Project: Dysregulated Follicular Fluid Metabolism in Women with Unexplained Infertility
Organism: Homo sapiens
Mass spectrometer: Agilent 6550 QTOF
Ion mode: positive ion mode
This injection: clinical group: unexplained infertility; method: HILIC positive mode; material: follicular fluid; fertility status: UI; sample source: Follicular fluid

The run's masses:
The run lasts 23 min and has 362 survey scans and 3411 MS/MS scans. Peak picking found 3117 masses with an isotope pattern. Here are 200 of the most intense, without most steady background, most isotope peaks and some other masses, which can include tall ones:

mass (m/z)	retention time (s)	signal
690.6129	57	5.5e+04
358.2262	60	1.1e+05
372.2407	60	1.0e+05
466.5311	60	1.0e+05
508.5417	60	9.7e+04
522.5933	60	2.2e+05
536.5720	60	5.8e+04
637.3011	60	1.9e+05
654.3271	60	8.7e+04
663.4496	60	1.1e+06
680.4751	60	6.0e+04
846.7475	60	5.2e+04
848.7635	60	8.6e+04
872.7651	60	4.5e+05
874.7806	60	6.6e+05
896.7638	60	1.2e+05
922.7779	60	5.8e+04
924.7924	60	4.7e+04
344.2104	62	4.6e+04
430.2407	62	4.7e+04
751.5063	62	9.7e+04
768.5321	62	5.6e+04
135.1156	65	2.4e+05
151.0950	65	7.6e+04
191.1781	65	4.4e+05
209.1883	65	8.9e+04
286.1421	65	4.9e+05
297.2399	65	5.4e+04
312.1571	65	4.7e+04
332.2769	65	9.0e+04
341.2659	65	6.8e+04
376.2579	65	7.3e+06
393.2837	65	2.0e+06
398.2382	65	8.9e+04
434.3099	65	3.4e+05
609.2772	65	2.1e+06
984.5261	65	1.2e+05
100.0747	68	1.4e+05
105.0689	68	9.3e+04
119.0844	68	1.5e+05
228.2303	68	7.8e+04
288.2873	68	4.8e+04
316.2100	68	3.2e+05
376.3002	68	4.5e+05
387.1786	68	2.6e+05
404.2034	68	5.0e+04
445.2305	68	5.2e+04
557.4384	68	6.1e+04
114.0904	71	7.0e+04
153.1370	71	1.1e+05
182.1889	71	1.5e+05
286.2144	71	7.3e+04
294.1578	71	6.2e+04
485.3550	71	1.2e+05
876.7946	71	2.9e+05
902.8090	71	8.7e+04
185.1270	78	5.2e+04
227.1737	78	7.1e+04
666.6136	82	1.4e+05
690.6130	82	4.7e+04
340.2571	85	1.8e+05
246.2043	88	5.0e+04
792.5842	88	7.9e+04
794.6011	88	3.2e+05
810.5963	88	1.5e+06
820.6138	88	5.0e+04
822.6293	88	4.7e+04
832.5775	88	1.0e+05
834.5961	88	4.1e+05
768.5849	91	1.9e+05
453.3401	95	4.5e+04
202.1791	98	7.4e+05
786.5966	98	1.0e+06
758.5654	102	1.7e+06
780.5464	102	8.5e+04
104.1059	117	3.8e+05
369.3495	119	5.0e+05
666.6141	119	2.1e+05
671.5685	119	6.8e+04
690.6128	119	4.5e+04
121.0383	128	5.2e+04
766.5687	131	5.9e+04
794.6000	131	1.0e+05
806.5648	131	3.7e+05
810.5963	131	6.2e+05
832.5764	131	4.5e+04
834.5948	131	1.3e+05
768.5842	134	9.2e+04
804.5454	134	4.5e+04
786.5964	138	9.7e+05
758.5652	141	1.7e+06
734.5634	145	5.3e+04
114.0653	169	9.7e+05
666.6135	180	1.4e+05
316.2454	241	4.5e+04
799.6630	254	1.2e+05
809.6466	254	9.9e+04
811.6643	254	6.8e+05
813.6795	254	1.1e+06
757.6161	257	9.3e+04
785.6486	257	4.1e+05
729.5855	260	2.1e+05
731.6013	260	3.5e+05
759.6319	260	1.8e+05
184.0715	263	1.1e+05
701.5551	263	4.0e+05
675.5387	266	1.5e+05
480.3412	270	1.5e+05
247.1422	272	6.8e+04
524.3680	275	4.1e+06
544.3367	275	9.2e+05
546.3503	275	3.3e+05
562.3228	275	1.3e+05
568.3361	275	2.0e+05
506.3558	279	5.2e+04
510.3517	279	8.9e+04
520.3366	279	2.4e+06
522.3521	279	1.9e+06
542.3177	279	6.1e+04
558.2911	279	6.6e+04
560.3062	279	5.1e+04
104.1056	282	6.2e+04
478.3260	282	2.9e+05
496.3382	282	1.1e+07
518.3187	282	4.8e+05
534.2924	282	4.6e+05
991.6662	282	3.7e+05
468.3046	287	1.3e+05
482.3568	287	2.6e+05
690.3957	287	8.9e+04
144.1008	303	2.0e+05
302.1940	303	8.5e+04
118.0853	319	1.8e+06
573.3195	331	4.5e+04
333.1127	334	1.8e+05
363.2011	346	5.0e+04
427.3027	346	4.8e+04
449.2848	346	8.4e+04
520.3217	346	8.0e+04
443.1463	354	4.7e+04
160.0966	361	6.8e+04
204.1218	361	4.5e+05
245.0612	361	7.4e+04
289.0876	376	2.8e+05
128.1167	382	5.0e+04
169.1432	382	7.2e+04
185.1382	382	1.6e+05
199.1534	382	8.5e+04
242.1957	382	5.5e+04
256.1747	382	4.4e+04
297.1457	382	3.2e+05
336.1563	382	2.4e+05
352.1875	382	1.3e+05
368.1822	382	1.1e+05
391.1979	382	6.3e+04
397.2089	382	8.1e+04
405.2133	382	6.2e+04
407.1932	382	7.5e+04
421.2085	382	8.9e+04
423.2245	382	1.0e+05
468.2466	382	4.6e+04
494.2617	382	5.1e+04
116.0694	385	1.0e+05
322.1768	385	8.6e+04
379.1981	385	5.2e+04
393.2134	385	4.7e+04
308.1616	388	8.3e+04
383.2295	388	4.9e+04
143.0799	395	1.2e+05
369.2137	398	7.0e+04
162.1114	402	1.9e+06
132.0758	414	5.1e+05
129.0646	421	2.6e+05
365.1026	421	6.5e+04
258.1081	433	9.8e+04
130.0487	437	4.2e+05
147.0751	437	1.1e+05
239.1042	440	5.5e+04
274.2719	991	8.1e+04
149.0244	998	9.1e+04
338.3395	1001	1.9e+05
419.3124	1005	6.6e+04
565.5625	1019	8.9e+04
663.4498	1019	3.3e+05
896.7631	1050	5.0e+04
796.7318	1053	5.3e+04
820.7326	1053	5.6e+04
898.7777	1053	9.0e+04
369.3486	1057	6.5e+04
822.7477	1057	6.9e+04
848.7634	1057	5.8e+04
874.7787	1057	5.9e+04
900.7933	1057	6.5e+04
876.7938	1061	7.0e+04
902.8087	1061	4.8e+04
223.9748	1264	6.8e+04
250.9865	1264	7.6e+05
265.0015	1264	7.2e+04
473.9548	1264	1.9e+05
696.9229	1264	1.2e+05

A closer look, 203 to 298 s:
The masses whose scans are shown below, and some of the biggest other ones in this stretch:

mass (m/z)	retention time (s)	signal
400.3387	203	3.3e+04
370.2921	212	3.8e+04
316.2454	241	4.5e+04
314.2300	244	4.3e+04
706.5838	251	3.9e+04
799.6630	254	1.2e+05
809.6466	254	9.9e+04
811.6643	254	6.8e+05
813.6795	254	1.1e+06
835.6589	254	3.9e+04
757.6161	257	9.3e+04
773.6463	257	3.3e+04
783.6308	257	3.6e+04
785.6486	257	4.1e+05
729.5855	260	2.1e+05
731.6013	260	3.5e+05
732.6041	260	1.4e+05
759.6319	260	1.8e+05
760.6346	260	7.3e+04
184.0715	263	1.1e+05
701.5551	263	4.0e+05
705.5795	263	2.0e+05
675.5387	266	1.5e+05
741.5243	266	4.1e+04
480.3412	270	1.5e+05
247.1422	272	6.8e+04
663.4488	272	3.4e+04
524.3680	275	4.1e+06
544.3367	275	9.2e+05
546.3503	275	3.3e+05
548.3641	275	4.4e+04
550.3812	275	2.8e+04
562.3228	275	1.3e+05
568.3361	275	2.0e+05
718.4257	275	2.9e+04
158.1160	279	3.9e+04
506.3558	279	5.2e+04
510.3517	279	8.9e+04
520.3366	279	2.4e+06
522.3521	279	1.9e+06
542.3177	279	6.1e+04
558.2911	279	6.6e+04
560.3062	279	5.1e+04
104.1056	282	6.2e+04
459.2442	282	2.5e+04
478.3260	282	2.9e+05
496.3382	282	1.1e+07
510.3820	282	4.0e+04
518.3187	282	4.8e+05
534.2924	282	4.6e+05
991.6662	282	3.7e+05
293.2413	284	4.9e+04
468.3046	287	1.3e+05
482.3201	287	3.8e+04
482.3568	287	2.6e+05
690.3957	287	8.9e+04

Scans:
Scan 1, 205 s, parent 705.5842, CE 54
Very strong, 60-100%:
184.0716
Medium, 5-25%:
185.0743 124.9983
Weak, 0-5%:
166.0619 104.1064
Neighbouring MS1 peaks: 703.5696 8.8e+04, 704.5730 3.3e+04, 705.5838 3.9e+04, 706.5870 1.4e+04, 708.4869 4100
Fragments are those of a sphingomyelin. Mass fits SM 34:0;O2, C39H81N2O6P, as [M+H]+.

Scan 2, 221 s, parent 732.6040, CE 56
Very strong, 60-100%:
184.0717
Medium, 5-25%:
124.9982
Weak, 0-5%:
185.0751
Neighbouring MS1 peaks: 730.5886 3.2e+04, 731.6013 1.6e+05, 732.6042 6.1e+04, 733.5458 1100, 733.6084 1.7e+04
Ion formula C41H84N2O6P+; adduct and structure open. Likely class: Sphingolipids. The selected precursor is its M+1 isotope peak.

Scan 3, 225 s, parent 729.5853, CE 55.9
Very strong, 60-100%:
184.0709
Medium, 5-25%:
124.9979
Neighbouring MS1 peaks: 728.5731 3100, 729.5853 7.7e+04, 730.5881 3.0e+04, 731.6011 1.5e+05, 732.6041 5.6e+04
Level 3: SM 36:2;O2 | C41H81N2O6P | [M+H]+.

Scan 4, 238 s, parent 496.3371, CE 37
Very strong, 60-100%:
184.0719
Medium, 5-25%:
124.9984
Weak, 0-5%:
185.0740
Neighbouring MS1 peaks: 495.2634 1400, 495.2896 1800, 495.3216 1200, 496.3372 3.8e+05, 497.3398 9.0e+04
Ion formula C24H51NO7P+; adduct and structure open. Likely class: Glycerophospholipids.

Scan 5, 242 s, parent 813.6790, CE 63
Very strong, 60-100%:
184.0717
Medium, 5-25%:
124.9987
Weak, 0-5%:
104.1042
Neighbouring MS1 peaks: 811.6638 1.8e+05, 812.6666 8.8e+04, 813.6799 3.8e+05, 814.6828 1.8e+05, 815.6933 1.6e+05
Level 3: SM 42:2;O2 | C47H93N2O6P | [M+H]+.

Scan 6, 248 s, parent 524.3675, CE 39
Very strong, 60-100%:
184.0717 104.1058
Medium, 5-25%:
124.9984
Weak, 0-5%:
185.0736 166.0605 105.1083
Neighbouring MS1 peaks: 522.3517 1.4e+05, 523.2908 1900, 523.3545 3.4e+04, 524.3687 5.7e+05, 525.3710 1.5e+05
[M+H]+ of LPC 18:0, C26H54NO7P (rule-based lipid annotation).

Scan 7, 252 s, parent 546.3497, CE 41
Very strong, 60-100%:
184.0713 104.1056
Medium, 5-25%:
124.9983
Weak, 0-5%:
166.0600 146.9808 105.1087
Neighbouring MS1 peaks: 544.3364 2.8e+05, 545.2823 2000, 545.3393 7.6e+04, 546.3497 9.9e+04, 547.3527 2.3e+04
Elutes with scan 6, and the two masses fit one molecule, C26H54NO7P, as [M+H]+ there and [M+Na]+ here. The ion is then C26H54NNaO7P+.

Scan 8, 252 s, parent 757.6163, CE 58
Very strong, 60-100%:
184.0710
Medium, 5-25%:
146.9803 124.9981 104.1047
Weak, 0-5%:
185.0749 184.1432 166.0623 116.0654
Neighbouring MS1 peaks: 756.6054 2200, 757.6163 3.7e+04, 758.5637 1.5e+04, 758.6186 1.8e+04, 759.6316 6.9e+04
C43H86N2O6P+; most likely C43H85N2O6P as [M+H]+. No structure assigned. Likely class: Sphingolipids.

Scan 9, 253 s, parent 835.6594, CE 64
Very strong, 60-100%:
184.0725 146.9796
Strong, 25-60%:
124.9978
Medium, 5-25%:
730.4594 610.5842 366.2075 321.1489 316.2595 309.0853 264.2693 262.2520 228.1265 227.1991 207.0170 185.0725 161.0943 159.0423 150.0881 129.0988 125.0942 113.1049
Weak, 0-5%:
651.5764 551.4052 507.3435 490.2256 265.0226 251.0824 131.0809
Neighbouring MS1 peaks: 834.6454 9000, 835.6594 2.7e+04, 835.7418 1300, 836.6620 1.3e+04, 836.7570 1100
Elutes with scan 5, and together they fit one molecule, C47H93N2O6P, as [M+H]+ there and [M+Na]+ here. Probably SM 42:2;O2, C47H93N2O6P, as [M+Na]+. Another ion of the same compound would help confirm this.

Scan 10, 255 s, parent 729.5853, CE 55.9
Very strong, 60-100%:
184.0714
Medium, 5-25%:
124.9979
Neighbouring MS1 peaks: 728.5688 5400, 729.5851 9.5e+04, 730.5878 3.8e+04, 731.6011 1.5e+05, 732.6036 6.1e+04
sphingomyelin; SM 36:2;O2; C41H81N2O6P; [M+H]+.

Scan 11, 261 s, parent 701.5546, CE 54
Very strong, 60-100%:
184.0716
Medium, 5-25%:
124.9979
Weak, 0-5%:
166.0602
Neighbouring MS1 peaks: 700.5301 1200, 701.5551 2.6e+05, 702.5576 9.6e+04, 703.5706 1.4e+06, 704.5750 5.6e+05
Lipid SM 34:2;O2 (C39H77N2O6P, [M+H]+); chains and positions are not fixed.

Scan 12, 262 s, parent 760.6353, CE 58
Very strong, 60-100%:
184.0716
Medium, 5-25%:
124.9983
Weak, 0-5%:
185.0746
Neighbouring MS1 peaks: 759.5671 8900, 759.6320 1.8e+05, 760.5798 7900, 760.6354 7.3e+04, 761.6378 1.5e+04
Lipid SM 38:1;O2 (C43H87N2O6P, [M+H]+); chains and positions are not fixed. The selected precursor is its M+1 isotope peak.

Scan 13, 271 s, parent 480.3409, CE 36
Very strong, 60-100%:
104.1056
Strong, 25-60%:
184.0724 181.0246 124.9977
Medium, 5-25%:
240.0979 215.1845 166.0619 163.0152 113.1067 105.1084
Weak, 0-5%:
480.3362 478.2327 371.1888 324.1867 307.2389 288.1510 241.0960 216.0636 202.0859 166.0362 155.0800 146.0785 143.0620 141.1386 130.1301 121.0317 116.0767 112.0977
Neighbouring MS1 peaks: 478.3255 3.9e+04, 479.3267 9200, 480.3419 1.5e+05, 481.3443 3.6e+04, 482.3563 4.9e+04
C24H51NO6P+; most likely C24H50NO6P as [M+H]+. No structure assigned. Likely class: Glycerophospholipids. This scan alone may not settle the call.

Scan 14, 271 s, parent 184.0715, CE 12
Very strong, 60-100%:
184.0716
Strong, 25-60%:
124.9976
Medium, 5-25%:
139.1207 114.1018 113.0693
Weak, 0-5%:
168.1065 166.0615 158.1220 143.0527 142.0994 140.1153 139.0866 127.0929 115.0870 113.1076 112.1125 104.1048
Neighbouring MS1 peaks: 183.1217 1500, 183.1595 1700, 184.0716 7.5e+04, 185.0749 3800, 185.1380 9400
This mass peaks at the same time as that of scan 3, which has this ion among its fragments, so it may be a piece broken off in the ion source. Without that clue: Mass differences fit C3H9N to 124.9976. Ion formula C5H15NO4P+; adduct and structure open. This scan alone may not settle the call.

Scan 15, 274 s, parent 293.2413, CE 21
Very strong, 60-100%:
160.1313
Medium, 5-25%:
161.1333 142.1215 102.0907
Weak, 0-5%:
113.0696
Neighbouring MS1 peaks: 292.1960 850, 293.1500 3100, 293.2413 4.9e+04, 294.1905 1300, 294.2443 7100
[M+H]+ of C14H32N2O4; best candidate, uncertain: Edetol, CC(O)CN(CCN(CC(C)O)CC(C)O)CC(C)O. Likely class: Organonitrogen compounds.
Possible structures for C14H32N2O4 [M+H]+ (probability): 53% Edetol, CC(O)CN(CCN(CC(C)O)CC(C)O)CC(C)O | 47% something else

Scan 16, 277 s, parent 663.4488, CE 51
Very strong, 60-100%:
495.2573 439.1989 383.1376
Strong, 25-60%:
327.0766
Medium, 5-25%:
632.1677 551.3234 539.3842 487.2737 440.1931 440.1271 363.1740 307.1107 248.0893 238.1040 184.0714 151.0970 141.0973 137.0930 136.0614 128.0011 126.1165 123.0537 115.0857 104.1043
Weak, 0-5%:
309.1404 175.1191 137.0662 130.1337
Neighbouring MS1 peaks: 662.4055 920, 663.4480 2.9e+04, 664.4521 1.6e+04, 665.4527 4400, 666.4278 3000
Ion formula C42H64O4P+; adduct and structure open.

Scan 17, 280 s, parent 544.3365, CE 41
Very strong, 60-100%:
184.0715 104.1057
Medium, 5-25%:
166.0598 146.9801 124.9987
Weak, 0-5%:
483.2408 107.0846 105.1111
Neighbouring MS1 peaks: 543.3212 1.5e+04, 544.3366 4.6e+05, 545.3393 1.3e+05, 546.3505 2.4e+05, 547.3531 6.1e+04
Probably LPC 20:4, C28H50NO7P, as [M+H]+.

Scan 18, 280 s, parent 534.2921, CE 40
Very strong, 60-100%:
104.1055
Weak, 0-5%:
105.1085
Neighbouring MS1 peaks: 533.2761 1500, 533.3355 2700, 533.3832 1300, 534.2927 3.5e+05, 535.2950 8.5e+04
This mass peaks at the same time as that of scan 4, and together they fit one molecule, C24H50NO7P, as [M+H]+ there and [M+K]+ here. Probably LPC 16:0, C24H50NO7P, as [M+K]+.

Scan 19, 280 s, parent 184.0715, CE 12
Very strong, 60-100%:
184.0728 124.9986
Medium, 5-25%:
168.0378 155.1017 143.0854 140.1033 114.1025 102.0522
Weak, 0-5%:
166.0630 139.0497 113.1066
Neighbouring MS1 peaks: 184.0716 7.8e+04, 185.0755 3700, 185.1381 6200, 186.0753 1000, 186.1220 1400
This mass peaks at the same time as that of scan 3, whose fragments include this mass, so it may be a piece formed before the scan. From this scan alone: Mass differences fit C3H9N to 124.9986. Ion formula C5H15NO4P+; adduct and structure open. This scan alone may not settle the call.

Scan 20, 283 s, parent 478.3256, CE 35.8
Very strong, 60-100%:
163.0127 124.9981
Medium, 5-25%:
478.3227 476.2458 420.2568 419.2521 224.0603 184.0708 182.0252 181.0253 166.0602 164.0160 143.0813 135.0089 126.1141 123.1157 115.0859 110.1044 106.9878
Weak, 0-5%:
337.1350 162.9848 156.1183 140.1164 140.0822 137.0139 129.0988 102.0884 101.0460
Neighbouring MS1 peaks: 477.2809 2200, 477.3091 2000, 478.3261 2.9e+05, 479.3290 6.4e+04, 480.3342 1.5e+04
Mass differences fit C3H9N to 419.2521. Tentatively the lipid LPC 16:0 (C24H50NO7P, [M+H-H2O]+). This scan alone may not settle the call.

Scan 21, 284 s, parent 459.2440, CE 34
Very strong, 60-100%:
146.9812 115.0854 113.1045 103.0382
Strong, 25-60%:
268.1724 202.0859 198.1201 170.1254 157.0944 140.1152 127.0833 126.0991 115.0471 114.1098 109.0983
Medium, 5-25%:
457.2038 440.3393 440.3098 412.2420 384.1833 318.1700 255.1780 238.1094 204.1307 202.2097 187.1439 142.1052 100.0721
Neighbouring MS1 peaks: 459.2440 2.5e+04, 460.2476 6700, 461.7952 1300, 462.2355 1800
By mass alone: 115.0854 C5H11N2O+, 103.0382 C4H7O3+.

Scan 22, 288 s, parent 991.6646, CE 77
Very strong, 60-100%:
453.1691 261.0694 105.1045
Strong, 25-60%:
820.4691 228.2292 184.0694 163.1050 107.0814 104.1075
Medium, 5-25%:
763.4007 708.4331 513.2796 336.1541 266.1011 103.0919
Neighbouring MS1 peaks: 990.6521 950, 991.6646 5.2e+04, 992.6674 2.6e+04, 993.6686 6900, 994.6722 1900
Elutes with scan 18, and the two masses fit one molecule, C24H50NO7P, as [M+K]+ there and [2M+H]+ here. Probably LPC 16:0, C24H50NO7P, as [2M+H]+. Another ion of the same compound would help confirm this.

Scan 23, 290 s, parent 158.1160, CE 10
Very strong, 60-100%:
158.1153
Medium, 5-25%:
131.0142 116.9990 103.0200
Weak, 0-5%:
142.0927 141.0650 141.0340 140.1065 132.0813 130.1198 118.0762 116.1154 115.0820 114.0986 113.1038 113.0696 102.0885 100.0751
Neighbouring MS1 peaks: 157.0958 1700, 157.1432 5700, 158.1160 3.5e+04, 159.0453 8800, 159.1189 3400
Best ion formula, uncertain: C8H16NO2+. This scan alone may not settle the call.

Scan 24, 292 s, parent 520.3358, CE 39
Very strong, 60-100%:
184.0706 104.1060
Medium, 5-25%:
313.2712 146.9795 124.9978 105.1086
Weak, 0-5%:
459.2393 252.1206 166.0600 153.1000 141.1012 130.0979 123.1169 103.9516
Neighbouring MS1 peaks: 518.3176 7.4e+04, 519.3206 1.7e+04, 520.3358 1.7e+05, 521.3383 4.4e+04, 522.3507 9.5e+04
C26H51NO7P+; most likely C26H50NO7P as [M+H]+. No structure assigned. Likely class: Glycerophospholipids.

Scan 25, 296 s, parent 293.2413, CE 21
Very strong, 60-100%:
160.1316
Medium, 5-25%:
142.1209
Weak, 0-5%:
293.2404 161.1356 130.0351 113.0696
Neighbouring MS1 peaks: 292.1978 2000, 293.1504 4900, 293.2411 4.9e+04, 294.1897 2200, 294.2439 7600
[M+H]+ of C14H32N2O4; best candidate, uncertain: Edetol, CC(O)CN(CCN(CC(C)O)CC(C)O)CC(C)O. Likely class: Organonitrogen compounds.
Possible structures for C14H32N2O4 [M+H]+ (probability): 52% Edetol, CC(O)CN(CCN(CC(C)O)CC(C)O)CC(C)O | 48% something else

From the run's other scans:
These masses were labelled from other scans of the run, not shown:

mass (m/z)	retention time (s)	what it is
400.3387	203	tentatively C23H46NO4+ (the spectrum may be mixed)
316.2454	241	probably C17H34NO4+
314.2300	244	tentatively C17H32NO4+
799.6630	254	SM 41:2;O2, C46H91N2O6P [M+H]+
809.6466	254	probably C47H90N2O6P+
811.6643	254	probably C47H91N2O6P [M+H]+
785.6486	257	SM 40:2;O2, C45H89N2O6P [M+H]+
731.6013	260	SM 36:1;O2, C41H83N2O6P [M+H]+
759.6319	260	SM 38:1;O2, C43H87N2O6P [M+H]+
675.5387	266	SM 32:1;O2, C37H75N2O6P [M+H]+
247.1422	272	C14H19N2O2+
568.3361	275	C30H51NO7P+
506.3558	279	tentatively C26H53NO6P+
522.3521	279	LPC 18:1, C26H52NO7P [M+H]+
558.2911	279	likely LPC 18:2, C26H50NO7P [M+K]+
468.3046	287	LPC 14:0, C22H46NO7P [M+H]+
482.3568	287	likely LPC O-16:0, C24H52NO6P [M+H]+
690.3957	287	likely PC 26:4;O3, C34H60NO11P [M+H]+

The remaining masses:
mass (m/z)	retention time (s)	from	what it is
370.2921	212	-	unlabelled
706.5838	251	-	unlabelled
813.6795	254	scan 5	SM 42:2;O2, C47H93N2O6P [M+H]+
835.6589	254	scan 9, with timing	probably [M+Na]+ of the molecule that gives 813.6795 (SM 42:2;O2)
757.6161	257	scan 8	probably C43H85N2O6P [M+H]+
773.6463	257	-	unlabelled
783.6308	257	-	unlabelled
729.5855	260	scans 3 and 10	SM 36:2;O2, C41H81N2O6P [M+H]+
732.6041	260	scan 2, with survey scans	probably an isotope peak of 731.6013
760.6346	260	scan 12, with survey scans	probably an isotope peak of 759.6319
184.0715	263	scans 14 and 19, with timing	C5H15NO4P+, probably an in-source fragment of the molecule that gives 729.5855 (SM 36:2;O2)
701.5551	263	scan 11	SM 34:2;O2, C39H77N2O6P [M+H]+
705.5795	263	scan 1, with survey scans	probably an isotope peak of 703.5708, and not the ion that its scan alone suggests
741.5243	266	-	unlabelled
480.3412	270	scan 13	probably C24H50NO6P [M+H]+
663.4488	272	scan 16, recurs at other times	probably C42H64O4P+ (perhaps background, or a peak's tail)
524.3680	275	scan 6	LPC 18:0, C26H54NO7P [M+H]+
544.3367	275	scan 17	likely LPC 20:4, C28H50NO7P [M+H]+
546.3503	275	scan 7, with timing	probably [M+Na]+ of the molecule that gives 524.3680 (LPC 18:0)
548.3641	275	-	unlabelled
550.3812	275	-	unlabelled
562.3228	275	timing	probably [M+K]+ of the molecule that gives 524.3680 (LPC 18:0)
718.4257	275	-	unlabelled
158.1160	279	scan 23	tentatively C8H16NO2+
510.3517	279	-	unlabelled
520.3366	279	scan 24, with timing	probably [M+H]+ of the molecule that gives 558.2911 (likely LPC 18:2)
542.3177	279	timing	probably [M+Na]+ of the molecule that gives 558.2911 (likely LPC 18:2)
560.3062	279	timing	probably [M+K]+ of the molecule that gives 522.3521 (LPC 18:1)
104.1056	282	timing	probably an in-source fragment of the molecule that gives 534.2924 (likely LPC 16:0)
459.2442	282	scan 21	unlabelled
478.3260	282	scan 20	tentatively LPC 16:0, C24H50NO7P [M+H-H2O]+
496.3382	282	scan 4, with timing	probably [M+H]+ of the molecule that gives 534.2924 (likely LPC 16:0)
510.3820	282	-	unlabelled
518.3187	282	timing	probably [M+Na]+ of the molecule that gives 534.2924 (likely LPC 16:0)
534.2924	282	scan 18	likely LPC 16:0, C24H50NO7P [M+K]+
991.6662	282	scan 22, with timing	probably [2M+H]+ of the molecule that gives 534.2924 (likely LPC 16:0)
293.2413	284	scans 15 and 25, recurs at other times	tentatively Edetol, C14H32N2O4 [M+H]+, usually a lab contaminant (perhaps background, or a peak's tail)
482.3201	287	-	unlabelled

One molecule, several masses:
- At 254 s, 2 masses probably come from one molecule, SM 42:2;O2 (C47H93N2O6P): 813.6795 [M+H]+ and 835.6589 [M+Na]+.
- At 260 s, 2 masses probably come from one molecule, SM 36:2;O2 (C41H81N2O6P): 729.5855 [M+H]+ and 184.0715 fragment.
- At 275 s, 3 masses probably come from one molecule, LPC 18:0 (C26H54NO7P): 524.3680 [M+H]+, 546.3503 [M+Na]+ and 562.3228 [M+K]+.
- At 279 s, 2 masses probably come from one molecule, LPC 18:1 (C26H52NO7P): 522.3521 [M+H]+ and 560.3062 [M+K]+.
- At 279 s, 3 masses probably come from one molecule, likely LPC 18:2 (C26H50NO7P): 558.2911 [M+K]+, 520.3366 [M+H]+ and 542.3177 [M+Na]+.
- At 282 s, 5 masses probably come from one molecule, likely LPC 16:0 (C24H50NO7P): 534.2924 [M+K]+, 496.3382 [M+H]+, 518.3187 [M+Na]+, 991.6662 [2M+H]+ and 104.1056 fragment.